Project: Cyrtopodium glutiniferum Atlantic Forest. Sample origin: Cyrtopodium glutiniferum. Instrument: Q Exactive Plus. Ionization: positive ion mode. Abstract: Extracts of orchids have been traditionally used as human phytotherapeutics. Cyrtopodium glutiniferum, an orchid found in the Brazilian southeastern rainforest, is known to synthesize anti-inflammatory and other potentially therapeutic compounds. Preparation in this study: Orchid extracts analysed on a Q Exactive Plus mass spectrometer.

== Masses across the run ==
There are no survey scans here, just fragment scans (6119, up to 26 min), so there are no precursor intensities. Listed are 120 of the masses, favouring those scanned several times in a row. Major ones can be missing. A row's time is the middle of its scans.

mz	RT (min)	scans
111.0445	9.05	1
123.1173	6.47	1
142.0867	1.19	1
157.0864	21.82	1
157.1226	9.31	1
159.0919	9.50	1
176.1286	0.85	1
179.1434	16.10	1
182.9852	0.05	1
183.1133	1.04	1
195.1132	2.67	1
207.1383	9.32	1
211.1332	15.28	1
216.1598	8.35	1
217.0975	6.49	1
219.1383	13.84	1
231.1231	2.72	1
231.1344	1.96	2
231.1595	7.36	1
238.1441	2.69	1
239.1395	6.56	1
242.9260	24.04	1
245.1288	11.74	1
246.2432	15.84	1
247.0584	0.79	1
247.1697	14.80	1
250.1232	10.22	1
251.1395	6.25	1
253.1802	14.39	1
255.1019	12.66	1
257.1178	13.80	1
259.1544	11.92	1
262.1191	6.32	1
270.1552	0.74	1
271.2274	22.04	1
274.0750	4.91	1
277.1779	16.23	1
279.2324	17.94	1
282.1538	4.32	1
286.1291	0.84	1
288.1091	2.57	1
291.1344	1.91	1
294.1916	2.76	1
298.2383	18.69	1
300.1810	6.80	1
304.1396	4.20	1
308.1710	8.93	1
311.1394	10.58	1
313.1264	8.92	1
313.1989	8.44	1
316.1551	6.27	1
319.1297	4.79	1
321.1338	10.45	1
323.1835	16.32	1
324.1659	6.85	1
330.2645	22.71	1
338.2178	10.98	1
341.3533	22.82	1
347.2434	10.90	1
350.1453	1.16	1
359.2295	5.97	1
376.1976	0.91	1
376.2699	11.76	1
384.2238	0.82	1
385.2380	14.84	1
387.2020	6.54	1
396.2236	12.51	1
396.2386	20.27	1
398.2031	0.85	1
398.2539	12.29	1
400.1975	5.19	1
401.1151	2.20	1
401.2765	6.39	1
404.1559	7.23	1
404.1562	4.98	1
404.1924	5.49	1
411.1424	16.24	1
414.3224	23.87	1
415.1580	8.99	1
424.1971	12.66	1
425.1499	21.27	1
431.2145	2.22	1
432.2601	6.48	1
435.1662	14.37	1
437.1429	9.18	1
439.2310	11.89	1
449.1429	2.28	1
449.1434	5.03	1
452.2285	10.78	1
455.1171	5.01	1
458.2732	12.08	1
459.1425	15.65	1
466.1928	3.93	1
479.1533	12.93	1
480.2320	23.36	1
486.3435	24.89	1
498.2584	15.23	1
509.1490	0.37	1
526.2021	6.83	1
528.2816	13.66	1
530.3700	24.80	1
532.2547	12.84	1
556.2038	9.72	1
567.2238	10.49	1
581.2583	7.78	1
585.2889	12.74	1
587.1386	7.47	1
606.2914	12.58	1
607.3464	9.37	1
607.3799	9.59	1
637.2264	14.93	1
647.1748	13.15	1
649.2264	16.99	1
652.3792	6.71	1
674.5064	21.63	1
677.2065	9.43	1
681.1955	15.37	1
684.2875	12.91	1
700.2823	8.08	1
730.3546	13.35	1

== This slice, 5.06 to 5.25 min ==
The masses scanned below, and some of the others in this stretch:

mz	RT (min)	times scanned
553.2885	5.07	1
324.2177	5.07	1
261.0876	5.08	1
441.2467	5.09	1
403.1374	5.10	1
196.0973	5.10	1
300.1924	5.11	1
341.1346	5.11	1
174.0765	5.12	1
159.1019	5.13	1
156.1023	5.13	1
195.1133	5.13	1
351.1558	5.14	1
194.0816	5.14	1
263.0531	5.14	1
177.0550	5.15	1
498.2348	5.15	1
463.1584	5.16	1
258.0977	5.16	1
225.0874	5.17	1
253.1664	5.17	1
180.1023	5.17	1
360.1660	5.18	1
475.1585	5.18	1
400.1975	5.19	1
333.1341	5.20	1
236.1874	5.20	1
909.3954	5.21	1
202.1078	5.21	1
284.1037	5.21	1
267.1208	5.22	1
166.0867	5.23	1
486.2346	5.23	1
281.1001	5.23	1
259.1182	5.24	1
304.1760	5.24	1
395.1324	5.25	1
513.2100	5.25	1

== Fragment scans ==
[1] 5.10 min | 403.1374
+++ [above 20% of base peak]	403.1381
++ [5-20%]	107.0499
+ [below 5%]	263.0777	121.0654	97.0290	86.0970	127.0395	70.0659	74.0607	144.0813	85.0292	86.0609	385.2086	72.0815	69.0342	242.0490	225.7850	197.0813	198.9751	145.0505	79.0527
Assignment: By mass alone: 145.0505 C6H9O4+, 144.0813 C10H10N+, 127.0395 C6H7O3+, 121.0654 C8H9O+, 107.0499 C7H7O+, 97.0290 C5H5O2+, 86.0970 C5H12N+, 86.0609 C4H8NO+, 85.0292 C4H5O2+, 74.0607 C3H8NO+, 72.0815 C4H10N+, 70.0659 C4H8N+, 69.0342 C4H5O+. Often a marker: 86.0970 (leucine or isoleucine immonium), 70.0659 (proline immonium); isomers are possible.

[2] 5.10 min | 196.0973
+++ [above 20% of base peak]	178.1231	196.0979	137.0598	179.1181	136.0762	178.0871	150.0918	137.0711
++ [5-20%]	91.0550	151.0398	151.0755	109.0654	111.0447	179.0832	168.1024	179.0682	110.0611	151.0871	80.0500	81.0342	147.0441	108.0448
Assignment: Ion formula C10H14NO3+; adduct and structure open. Estimated probability 0.99.
Fragment ions:
196.0979: C10H14NO3+ (precursor)
178.0871: C10H12NO2+ (loss of H2O)
168.1024: C9H14NO2+ (loss of CO)
151.0755: C9H11O2+ (loss of CH3NO)
151.0398: C8H7O3+ (loss of C2H7N)
150.0918: C9H12NO+ (loss of CH2O2)
147.0441: C9H7O2+
137.0598: C8H9O2+ (loss of C2H5NO)
136.0762: C8H10NO+ (loss of C2H4O2)
111.0447: C6H7O2+ (loss of C4H7NO)
110.0611: C6H8NO+ (loss of C4H6O2)
109.0654: C7H9O+ (loss of C3H5NO2)
108.0448: C6H6NO+ (loss of C4H8O2)
91.0550: C7H7+
81.0342: C5H5O+
80.0500: C5H6N+

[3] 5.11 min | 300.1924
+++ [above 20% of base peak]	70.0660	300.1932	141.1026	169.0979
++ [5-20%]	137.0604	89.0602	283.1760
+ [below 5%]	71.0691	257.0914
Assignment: Ion C14H26N3O4+, likely [M+H]+ of C14H25N3O4; structure open. Estimated probability 0.94. Likely class: Carboxylic acids and derivatives.
Ranked candidates for C14H25N3O4 [M+H]+:
Ala-Ile-Pro, CCC(C)C(NC(=O)C(C)N)C(=O)N1CCCC1C(=O)O 0.20
Ala-Leu-Pro, CC(C)CC(NC(=O)C(C)N)C(=O)N1CCCC1C(=O)O 0.07
something else 0.73
Fragment ions:
300.1932: C14H26N3O4+ (precursor)
169.0979: C8H13N2O2+
141.1026: C7H13N2O+
137.0604: C8H9O2+
70.0660: C4H8N+

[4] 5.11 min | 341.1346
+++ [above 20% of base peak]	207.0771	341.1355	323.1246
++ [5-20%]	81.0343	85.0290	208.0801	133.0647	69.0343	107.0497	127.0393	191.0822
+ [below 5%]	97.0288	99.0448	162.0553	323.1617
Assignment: Ion C15H21N2O7+, likely [M+H]+ of C15H20N2O7; structure open. Estimated probability 0.77.
Fragment ions:
341.1355: C15H21N2O7+ (precursor)
323.1246: C15H19N2O6+ (loss of H2O)
207.0771: C10H11N2O3+
191.0822: C10H11N2O2+
162.0553: C9H8NO2+
133.0647: C9H9O+
127.0393: C6H7O3+
107.0497: C7H7O+
99.0448: C5H7O2+
97.0288: C5H5O2+
85.0290: C4H5O2+
81.0343: C5H5O+
69.0343: C4H5O+

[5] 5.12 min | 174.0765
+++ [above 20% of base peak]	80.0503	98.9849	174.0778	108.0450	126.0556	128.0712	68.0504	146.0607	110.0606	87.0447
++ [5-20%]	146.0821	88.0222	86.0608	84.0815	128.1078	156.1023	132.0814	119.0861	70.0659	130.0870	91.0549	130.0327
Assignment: Ion formula probably C7H12NO4+. Estimated probability 0.76.
Fragment ions:
174.0778: C7H12NO4+ (precursor)
146.0821: C6H12NO3+ (loss of CO)
130.0870: C6H12NO2+ (loss of CO2)
128.0712: C6H10NO2+ (loss of CH2O2)
126.0556: C6H8NO2+ (loss of CH4O2)
110.0606: C6H8NO+ (loss of CH2O2 + H2O)
108.0450: C6H6NO+
87.0447: C4H7O2+ (loss of C3H5NO2)
86.0608: C4H8NO+ (loss of C3H4O3)
84.0815: C5H10N+ (loss of C2H2O4)
80.0503: C5H6N+ (loss of C2H6O4)
70.0659: C4H8N+
68.0504: C4H6N+

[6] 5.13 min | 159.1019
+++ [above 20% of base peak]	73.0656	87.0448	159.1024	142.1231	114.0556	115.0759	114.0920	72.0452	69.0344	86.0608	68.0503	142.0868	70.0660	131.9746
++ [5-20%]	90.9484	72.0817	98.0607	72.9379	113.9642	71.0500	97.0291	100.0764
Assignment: By mass alone: 115.0759 C6H11O2+, 114.0920 C6H12NO+, 114.0556 C5H8NO2+, 100.0764 C5H10NO+, 98.0607 C5H8NO+, 87.0448 C4H7O2+, 86.0608 C4H8NO+, 73.0656 C4H9O+, 71.0500 C4H7O+, 69.0344 C4H5O+.

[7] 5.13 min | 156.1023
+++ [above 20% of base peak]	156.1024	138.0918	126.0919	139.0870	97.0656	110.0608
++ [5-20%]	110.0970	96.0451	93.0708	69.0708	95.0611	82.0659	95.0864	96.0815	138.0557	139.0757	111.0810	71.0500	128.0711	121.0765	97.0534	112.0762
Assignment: Ion formula C8H14NO2+; adduct and structure open. A better scan would help confirm this. Estimated probability 0.97.
Fragment ions:
156.1024: C8H14NO2+ (precursor)
139.0757: C8H11O2+ (loss of NH3)
138.0918: C8H12NO+ (loss of H2O)
128.0711: C6H10NO2+ (loss of C2H4)
126.0919: C7H12NO+ (loss of CH2O)
112.0762: C6H10NO+ (loss of C2H4O)
111.0810: C7H11O+ (loss of CH3NO)
110.0970: C7H12N+ (loss of CH2O2)
110.0608: C6H8NO+ (loss of C2H6O)
97.0656: C6H9O+ (loss of C2H5NO)
96.0815: C6H10N+ (loss of C2H4O2)
96.0451: C5H6NO+ (loss of C3H8O)
95.0864: C7H11+ (loss of CH3NO2)
93.0708: C7H9+ (loss of CH5NO2)
82.0659: C5H8N+ (loss of C3H6O2)
71.0500: C4H7O+ (loss of C4H7NO)
69.0708: C5H9+ (loss of C3H5NO2)

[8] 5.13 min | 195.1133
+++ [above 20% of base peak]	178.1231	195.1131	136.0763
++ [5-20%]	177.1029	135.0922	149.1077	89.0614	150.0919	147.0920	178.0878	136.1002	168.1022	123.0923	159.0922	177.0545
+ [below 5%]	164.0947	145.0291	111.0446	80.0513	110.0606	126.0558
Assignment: Ion formula C10H15N2O2+; adduct and structure open.

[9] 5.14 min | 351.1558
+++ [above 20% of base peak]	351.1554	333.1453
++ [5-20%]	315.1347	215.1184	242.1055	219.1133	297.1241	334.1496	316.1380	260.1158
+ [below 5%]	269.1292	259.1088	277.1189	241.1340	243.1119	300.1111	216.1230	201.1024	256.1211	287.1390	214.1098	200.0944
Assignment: Ion C17H23N2O6+, likely [M+H]+ of C17H22N2O6; structure open. Estimated probability 0.81.
Fragment ions:
351.1554: C17H23N2O6+ (precursor)
315.1347: C17H19N2O4+ (loss of 2 H2O)
297.1241: C17H17N2O3+ (loss of 3 H2O)
277.1189: C14H17N2O4+ (loss of C3H6O2)
269.1292: C16H17N2O2+
259.1088: C14H15N2O3+ (loss of C3H8O3)
256.1211: C15H16N2O2+•
243.1119: C11H17NO5+•
242.1055: C14H14N2O2+•
241.1340: C15H17N2O+
219.1133: C12H15N2O2+
215.1184: C13H15N2O+
201.1024: C12H13N2O+

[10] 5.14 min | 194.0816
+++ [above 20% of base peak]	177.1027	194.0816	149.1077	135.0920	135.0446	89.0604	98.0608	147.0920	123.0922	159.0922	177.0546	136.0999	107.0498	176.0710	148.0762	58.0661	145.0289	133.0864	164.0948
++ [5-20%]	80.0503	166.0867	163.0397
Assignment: Ion formula C10H12NO3+; adduct and structure open.

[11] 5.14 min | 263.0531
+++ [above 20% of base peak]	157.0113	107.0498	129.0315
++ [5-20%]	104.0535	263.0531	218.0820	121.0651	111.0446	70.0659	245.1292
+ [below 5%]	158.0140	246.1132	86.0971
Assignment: Ion formula probably C11H12NaO6+. Estimated probability 0.51.
Fragment ions:
263.0531: C11H12NaO6+ (precursor)
157.0113: C4H6NaO5+
129.0315: C7H6NaO+
121.0651: C8H9O+
111.0446: C6H7O2+
107.0498: C7H7O+

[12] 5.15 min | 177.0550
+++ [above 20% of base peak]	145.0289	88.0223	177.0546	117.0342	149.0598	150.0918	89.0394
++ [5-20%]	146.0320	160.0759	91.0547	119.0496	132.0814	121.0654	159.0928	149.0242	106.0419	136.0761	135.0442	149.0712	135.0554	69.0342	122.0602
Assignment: Ion C10H9O3+, likely [M+H]+ of C10H8O3; structure open. Estimated probability 0.90.
Fragment ions:
177.0546: C10H9O3+ (precursor)
149.0598: C9H9O2+ (loss of CO)
149.0242: C8H5O3+ (loss of C2H4)
145.0289: C9H5O2+ (loss of CH4O)
135.0442: C8H7O2+ (loss of C2H2O)
121.0654: C8H9O+ (loss of C2O2)
119.0496: C8H7O+ (loss of C2H2O2)
117.0342: C8H5O+ (loss of C2H4O2)
91.0547: C7H7+ (loss of C3H2O3)
89.0394: C7H5+ (loss of C3H4O3)
69.0342: C4H5O+

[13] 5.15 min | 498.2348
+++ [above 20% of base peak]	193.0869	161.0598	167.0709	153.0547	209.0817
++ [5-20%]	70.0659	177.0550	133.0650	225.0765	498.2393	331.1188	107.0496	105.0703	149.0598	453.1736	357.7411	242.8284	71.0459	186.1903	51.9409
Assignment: Ion C24H36NO10+, likely [M+NH4]+ of C24H32O10; structure open. Estimated probability 0.94.
Fragment ions:
498.2393: C24H36NO10+ (precursor)
225.0765: C11H13O5+
209.0817: C11H13O4+
193.0869: C11H13O3+
177.0550: C10H9O3+
167.0709: C9H11O3+
161.0598: C10H9O2+
153.0547: C8H9O3+
149.0598: C9H9O2+
133.0650: C9H9O+
107.0496: C7H7O+
105.0703: C8H9+

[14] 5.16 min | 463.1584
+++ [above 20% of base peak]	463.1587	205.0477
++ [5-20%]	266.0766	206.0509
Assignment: Ion C21H28NaO10+, likely [M+Na]+ of C21H28O10; structure open. Estimated probability 0.90.
Ranked candidates for C21H28O10 [M+Na]+:
COc1cc(C(O)C(CO)Oc2c(OC)cc(C(O)C(O)CO)cc2OC)ccc1O 0.23
something else 0.77
Fragment ions:
463.1587: C21H28NaO10+ (precursor)
266.0766: C11H15NaO6+•
205.0477: C9H10NaO4+

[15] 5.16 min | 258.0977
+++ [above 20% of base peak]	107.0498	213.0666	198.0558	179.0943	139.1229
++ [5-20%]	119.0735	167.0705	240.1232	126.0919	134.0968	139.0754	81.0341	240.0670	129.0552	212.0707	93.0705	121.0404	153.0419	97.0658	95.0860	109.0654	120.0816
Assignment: Ion formula probably C11H16NO6+. Another ion of the same compound would help confirm this. Estimated probability 0.68.
Fragment ions:
179.0943: C10H13NO2+•
167.0705: C9H11O3+ (loss of C2H5NO3)
139.0754: C8H11O2+
129.0552: C6H9O3+
109.0654: C7H9O+
107.0498: C7H7O+
97.0658: C6H9O+
95.0860: C7H11+
93.0705: C7H9+
81.0341: C5H5O+

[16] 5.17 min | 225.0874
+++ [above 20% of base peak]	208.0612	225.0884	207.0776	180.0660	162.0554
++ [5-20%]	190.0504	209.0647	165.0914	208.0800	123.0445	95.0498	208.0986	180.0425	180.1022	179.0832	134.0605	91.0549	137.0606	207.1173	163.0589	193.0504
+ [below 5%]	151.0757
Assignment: Ion C10H13N2O4+, likely [M+H]+ of C10H12N2O4; structure open. Estimated probability 0.73.
Fragment ions:
225.0884: C10H13N2O4+ (precursor)
208.0612: C10H10NO4+ (loss of NH3)
207.0776: C10H11N2O3+ (loss of H2O)
190.0504: C10H8NO3+ (loss of H2O + NH3)
180.0660: C9H10NO3+ (loss of CH3NO)
179.0832: C9H11N2O2+ (loss of CH2O2)
162.0554: C9H8NO2+ (loss of CH5NO2)
151.0757: C9H11O2+ (loss of CH2N2O2)
137.0606: C8H9O2+ (loss of C2H4N2O2)
134.0605: C8H8NO+ (loss of C2H5NO3)
123.0445: C7H7O2+
95.0498: C6H7O+
91.0549: C7H7+

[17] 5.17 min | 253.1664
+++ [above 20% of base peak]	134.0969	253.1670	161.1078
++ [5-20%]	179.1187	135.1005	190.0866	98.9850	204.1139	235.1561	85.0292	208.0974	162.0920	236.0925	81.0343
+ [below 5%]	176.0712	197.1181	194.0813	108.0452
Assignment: Tentative formulas, best first: C12H21N4O2+, score 0.88. Top candidate: [M+H]+ of C12H20N4O2. Assuming C12H21N4O2+: assigned product ions: 235.1561 C12H19N4O+, 204.1139 C11H14N3O+, 179.1187 C10H15N2O+, 162.0920 C10H12NO+, 161.1078 C10H13N2+, 134.0969 C9H12N+, 108.0452 C6H6NO+, 85.0292 C4H5O2+, 81.0343 C5H5O+.

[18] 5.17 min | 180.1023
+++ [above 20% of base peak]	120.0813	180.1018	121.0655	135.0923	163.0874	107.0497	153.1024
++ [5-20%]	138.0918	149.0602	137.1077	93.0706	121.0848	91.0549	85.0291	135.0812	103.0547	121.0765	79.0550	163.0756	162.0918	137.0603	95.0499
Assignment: Ion C10H14NO2+, likely [M+H]+ of C10H13NO2; structure open. Estimated probability 0.89.
Fragment ions:
180.1018: C10H14NO2+ (precursor)
163.0756: C10H11O2+ (loss of NH3)
162.0918: C10H12NO+ (loss of H2O)
149.0602: C9H9O2+ (loss of CH5N)
138.0918: C8H12NO+ (loss of C2H2O)
137.0603: C8H9O2+ (loss of C2H5N)
135.0812: C9H11O+ (loss of CH3NO)
121.0655: C8H9O+ (loss of C2H5NO)
120.0813: C8H10N+ (loss of C2H4O2)
107.0497: C7H7O+ (loss of C3H7NO)
103.0547: C8H7+ (loss of C2H7NO2)
95.0499: C6H7O+ (loss of C4H7NO)
93.0706: C7H9+ (loss of C3H5NO2)
91.0549: C7H7+ (loss of C3H7NO2)
85.0291: C4H5O2+ (loss of C6H9N)
79.0550: C6H7+

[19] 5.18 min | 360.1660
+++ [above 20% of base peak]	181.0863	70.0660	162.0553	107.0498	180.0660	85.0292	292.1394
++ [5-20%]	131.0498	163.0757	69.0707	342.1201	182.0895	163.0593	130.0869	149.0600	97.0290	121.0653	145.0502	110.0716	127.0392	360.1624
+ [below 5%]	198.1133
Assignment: Ion formula C16H26NO8+; adduct and structure open. Estimated probability 1.00.
Fragment ions:
198.1133: C10H16NO3+
181.0863: C10H13O3+
180.0660: C9H10NO3+
163.0757: C10H11O2+
162.0553: C9H8NO2+
149.0600: C9H9O2+
145.0502: C6H9O4+
131.0498: C9H7O+
127.0392: C6H7O3+
121.0653: C8H9O+
107.0498: C7H7O+
97.0290: C5H5O2+
85.0292: C4H5O2+
69.0707: C5H9+

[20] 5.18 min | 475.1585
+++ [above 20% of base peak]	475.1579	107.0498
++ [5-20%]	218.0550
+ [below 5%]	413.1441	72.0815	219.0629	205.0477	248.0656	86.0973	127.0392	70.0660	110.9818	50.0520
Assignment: By mass alone: 127.0392 C6H7O3+, 107.0498 C7H7O+, 86.0973 C5H12N+, 72.0815 C4H10N+, 70.0660 C4H8N+.

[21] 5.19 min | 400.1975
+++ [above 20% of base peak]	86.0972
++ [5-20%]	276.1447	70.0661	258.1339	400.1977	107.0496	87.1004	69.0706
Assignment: Ion C19H30NO8+, likely [M+H]+ of C19H29NO8; structure open. Estimated probability 0.99. Likely class: Saccharolipids.
Fragment ions:
400.1977: C19H30NO8+ (precursor)
276.1447: C12H22NO6+
107.0496: C7H7O+
86.0972: C5H12N+
70.0661: C4H8N+
69.0706: C5H9+

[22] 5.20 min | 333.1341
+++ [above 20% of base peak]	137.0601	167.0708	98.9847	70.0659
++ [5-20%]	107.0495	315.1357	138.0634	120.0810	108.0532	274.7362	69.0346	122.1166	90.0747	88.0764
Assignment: The ion at 167.0708 would be the monomer if this is a proton-bound dimer. Tentative formulas, best first: C10H27N2O6P2+, score 0.43. By mass alone: 120.0810 C8H10N+, 107.0495 C7H7O+, 88.0764 C4H10NO+, 70.0659 C4H8N+. Often a marker: 70.0659 (proline immonium); isomers are possible.

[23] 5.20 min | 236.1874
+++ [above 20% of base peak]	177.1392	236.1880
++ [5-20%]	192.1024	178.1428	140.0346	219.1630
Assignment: Ion C12H22N5+, likely [M+H]+ of C12H21N5; structure open. Estimated probability 0.96.
Fragment ions:
236.1880: C12H22N5+ (precursor)
177.1392: C11H17N2+ (loss of CH5N3)

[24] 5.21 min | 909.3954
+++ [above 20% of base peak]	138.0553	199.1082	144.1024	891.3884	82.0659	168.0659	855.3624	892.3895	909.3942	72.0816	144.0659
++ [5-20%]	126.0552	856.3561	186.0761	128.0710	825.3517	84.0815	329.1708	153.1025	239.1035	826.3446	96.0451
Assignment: Mass differences fit H2O to 891.3884. By mass alone: 144.1024 C7H14NO2+, 144.0659 C6H10NO3+, 138.0553 C7H8NO2+, 128.0710 C6H10NO2+, 126.0552 C6H8NO2+, 96.0451 C5H6NO+, 84.0815 C5H10N+, 82.0659 C5H8N+, 72.0816 C4H10N+.

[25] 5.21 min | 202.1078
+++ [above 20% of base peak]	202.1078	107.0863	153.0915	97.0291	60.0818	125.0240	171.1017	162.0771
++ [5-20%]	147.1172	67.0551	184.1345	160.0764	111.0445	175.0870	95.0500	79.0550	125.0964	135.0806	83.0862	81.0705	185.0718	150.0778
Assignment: Ion formula probably C9H16NO4+. A better scan would help confirm this. Estimated probability 0.81.
Fragment ions:
202.1078: C9H16NO4+ (precursor)
162.0771: C6H12NO4+ (loss of C3H4)
150.0778: C5H12NO4+ (loss of C4H4)
125.0964: C8H13O+ (loss of CH3NO3)
125.0240: C6H5O3+
111.0445: C6H7O2+ (loss of C3H9NO2)
107.0863: C8H11+ (loss of CH5NO4)
97.0291: C5H5O2+
95.0500: C6H7O+
83.0862: C6H11+
81.0705: C6H9+
79.0550: C6H7+
67.0551: C5H7+
60.0818: C3H10N+

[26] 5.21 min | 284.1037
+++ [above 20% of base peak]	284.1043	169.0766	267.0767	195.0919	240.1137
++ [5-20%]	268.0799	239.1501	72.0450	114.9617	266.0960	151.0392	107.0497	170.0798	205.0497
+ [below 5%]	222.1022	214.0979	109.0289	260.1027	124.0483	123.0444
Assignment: Ion C15H14N3O3+, likely [M+H]+ of C15H13N3O3; structure open. Estimated probability 0.78.
Fragment ions:
284.1043: C15H14N3O3+ (precursor)
240.1137: C14H14N3O+ (loss of CO2)
214.0979: C12H12N3O+ (loss of C3H2O2)
195.0919: C13H11N2+ (loss of C2H3NO3)
169.0766: C11H9N2+
151.0392: C8H7O3+
123.0444: C7H7O2+
109.0289: C6H5O2+
107.0497: C7H7O+
72.0450: C3H6NO+

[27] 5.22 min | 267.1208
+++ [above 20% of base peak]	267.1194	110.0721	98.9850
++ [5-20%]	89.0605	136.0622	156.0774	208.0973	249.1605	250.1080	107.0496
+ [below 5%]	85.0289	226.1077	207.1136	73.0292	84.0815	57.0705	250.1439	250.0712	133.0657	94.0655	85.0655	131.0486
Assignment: By mass alone: 156.0774 C6H10N3O2+, 136.0622 C5H6N5+, 110.0721 C5H8N3+, 94.0655 C6H8N+, 89.0605 C4H9O2+, 85.0655 C5H9O+, 85.0289 C4H5O2+, 84.0815 C5H10N+, 73.0292 C3H5O2+, 57.0705 C4H9+. Often a marker: 136.0622 (protonated adenine), 110.0721 (histidine immonium), 89.0605 (polyethylene glycol unit); isomers are possible.

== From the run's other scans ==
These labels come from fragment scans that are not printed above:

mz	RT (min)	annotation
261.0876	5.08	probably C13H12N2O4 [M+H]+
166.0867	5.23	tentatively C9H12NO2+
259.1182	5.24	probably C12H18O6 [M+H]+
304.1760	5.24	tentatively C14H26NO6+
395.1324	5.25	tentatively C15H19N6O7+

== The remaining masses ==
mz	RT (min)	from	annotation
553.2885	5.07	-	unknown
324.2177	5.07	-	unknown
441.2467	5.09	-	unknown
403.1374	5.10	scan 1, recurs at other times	unknown (perhaps background, or a peak's tail)
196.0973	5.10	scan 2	C10H14NO3+
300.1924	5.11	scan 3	probably C14H25N3O4 [M+H]+
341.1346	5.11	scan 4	probably C15H20N2O7 [M+H]+
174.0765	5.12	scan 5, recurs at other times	tentatively C7H12NO4+ (perhaps background, or a peak's tail)
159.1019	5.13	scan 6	unknown
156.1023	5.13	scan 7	probably C8H14NO2+
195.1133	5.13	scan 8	probably C10H15N2O2+
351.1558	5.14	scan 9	probably C17H22N2O6 [M+H]+
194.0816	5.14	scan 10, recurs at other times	probably C10H12NO3+ (perhaps background, or a peak's tail)
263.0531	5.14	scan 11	tentatively C11H12NaO6+
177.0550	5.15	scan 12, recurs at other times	probably C10H8O3 [M+H]+ (perhaps background, or a peak's tail)
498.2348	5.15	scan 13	probably C24H32O10 [M+NH4]+
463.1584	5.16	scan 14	probably C21H28O10 [M+Na]+
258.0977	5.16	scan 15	tentatively C11H16NO6+
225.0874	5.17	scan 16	probably C10H12N2O4 [M+H]+
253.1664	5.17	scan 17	unknown
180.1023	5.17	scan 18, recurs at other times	probably C10H13NO2 [M+H]+ (perhaps background, or a peak's tail)
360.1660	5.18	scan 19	C16H26NO8+
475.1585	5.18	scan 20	unknown
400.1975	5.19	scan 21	probably C19H29NO8 [M+H]+
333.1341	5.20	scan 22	unknown
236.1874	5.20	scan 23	probably C12H21N5 [M+H]+
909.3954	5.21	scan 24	unknown
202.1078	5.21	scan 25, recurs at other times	tentatively C9H16NO4+ (perhaps background, or a peak's tail)
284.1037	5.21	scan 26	probably C15H13N3O3 [M+H]+
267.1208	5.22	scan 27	unknown
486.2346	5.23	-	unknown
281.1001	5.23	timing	probably [M+Na]+ of the molecule that gives 259.1182 (C12H18O6)
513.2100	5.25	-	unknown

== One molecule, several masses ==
- At 5.24 min, 2 masses probably come from one molecule, C12H18O6: 259.1182 [M+H]+ and 281.1001 [M+Na]+.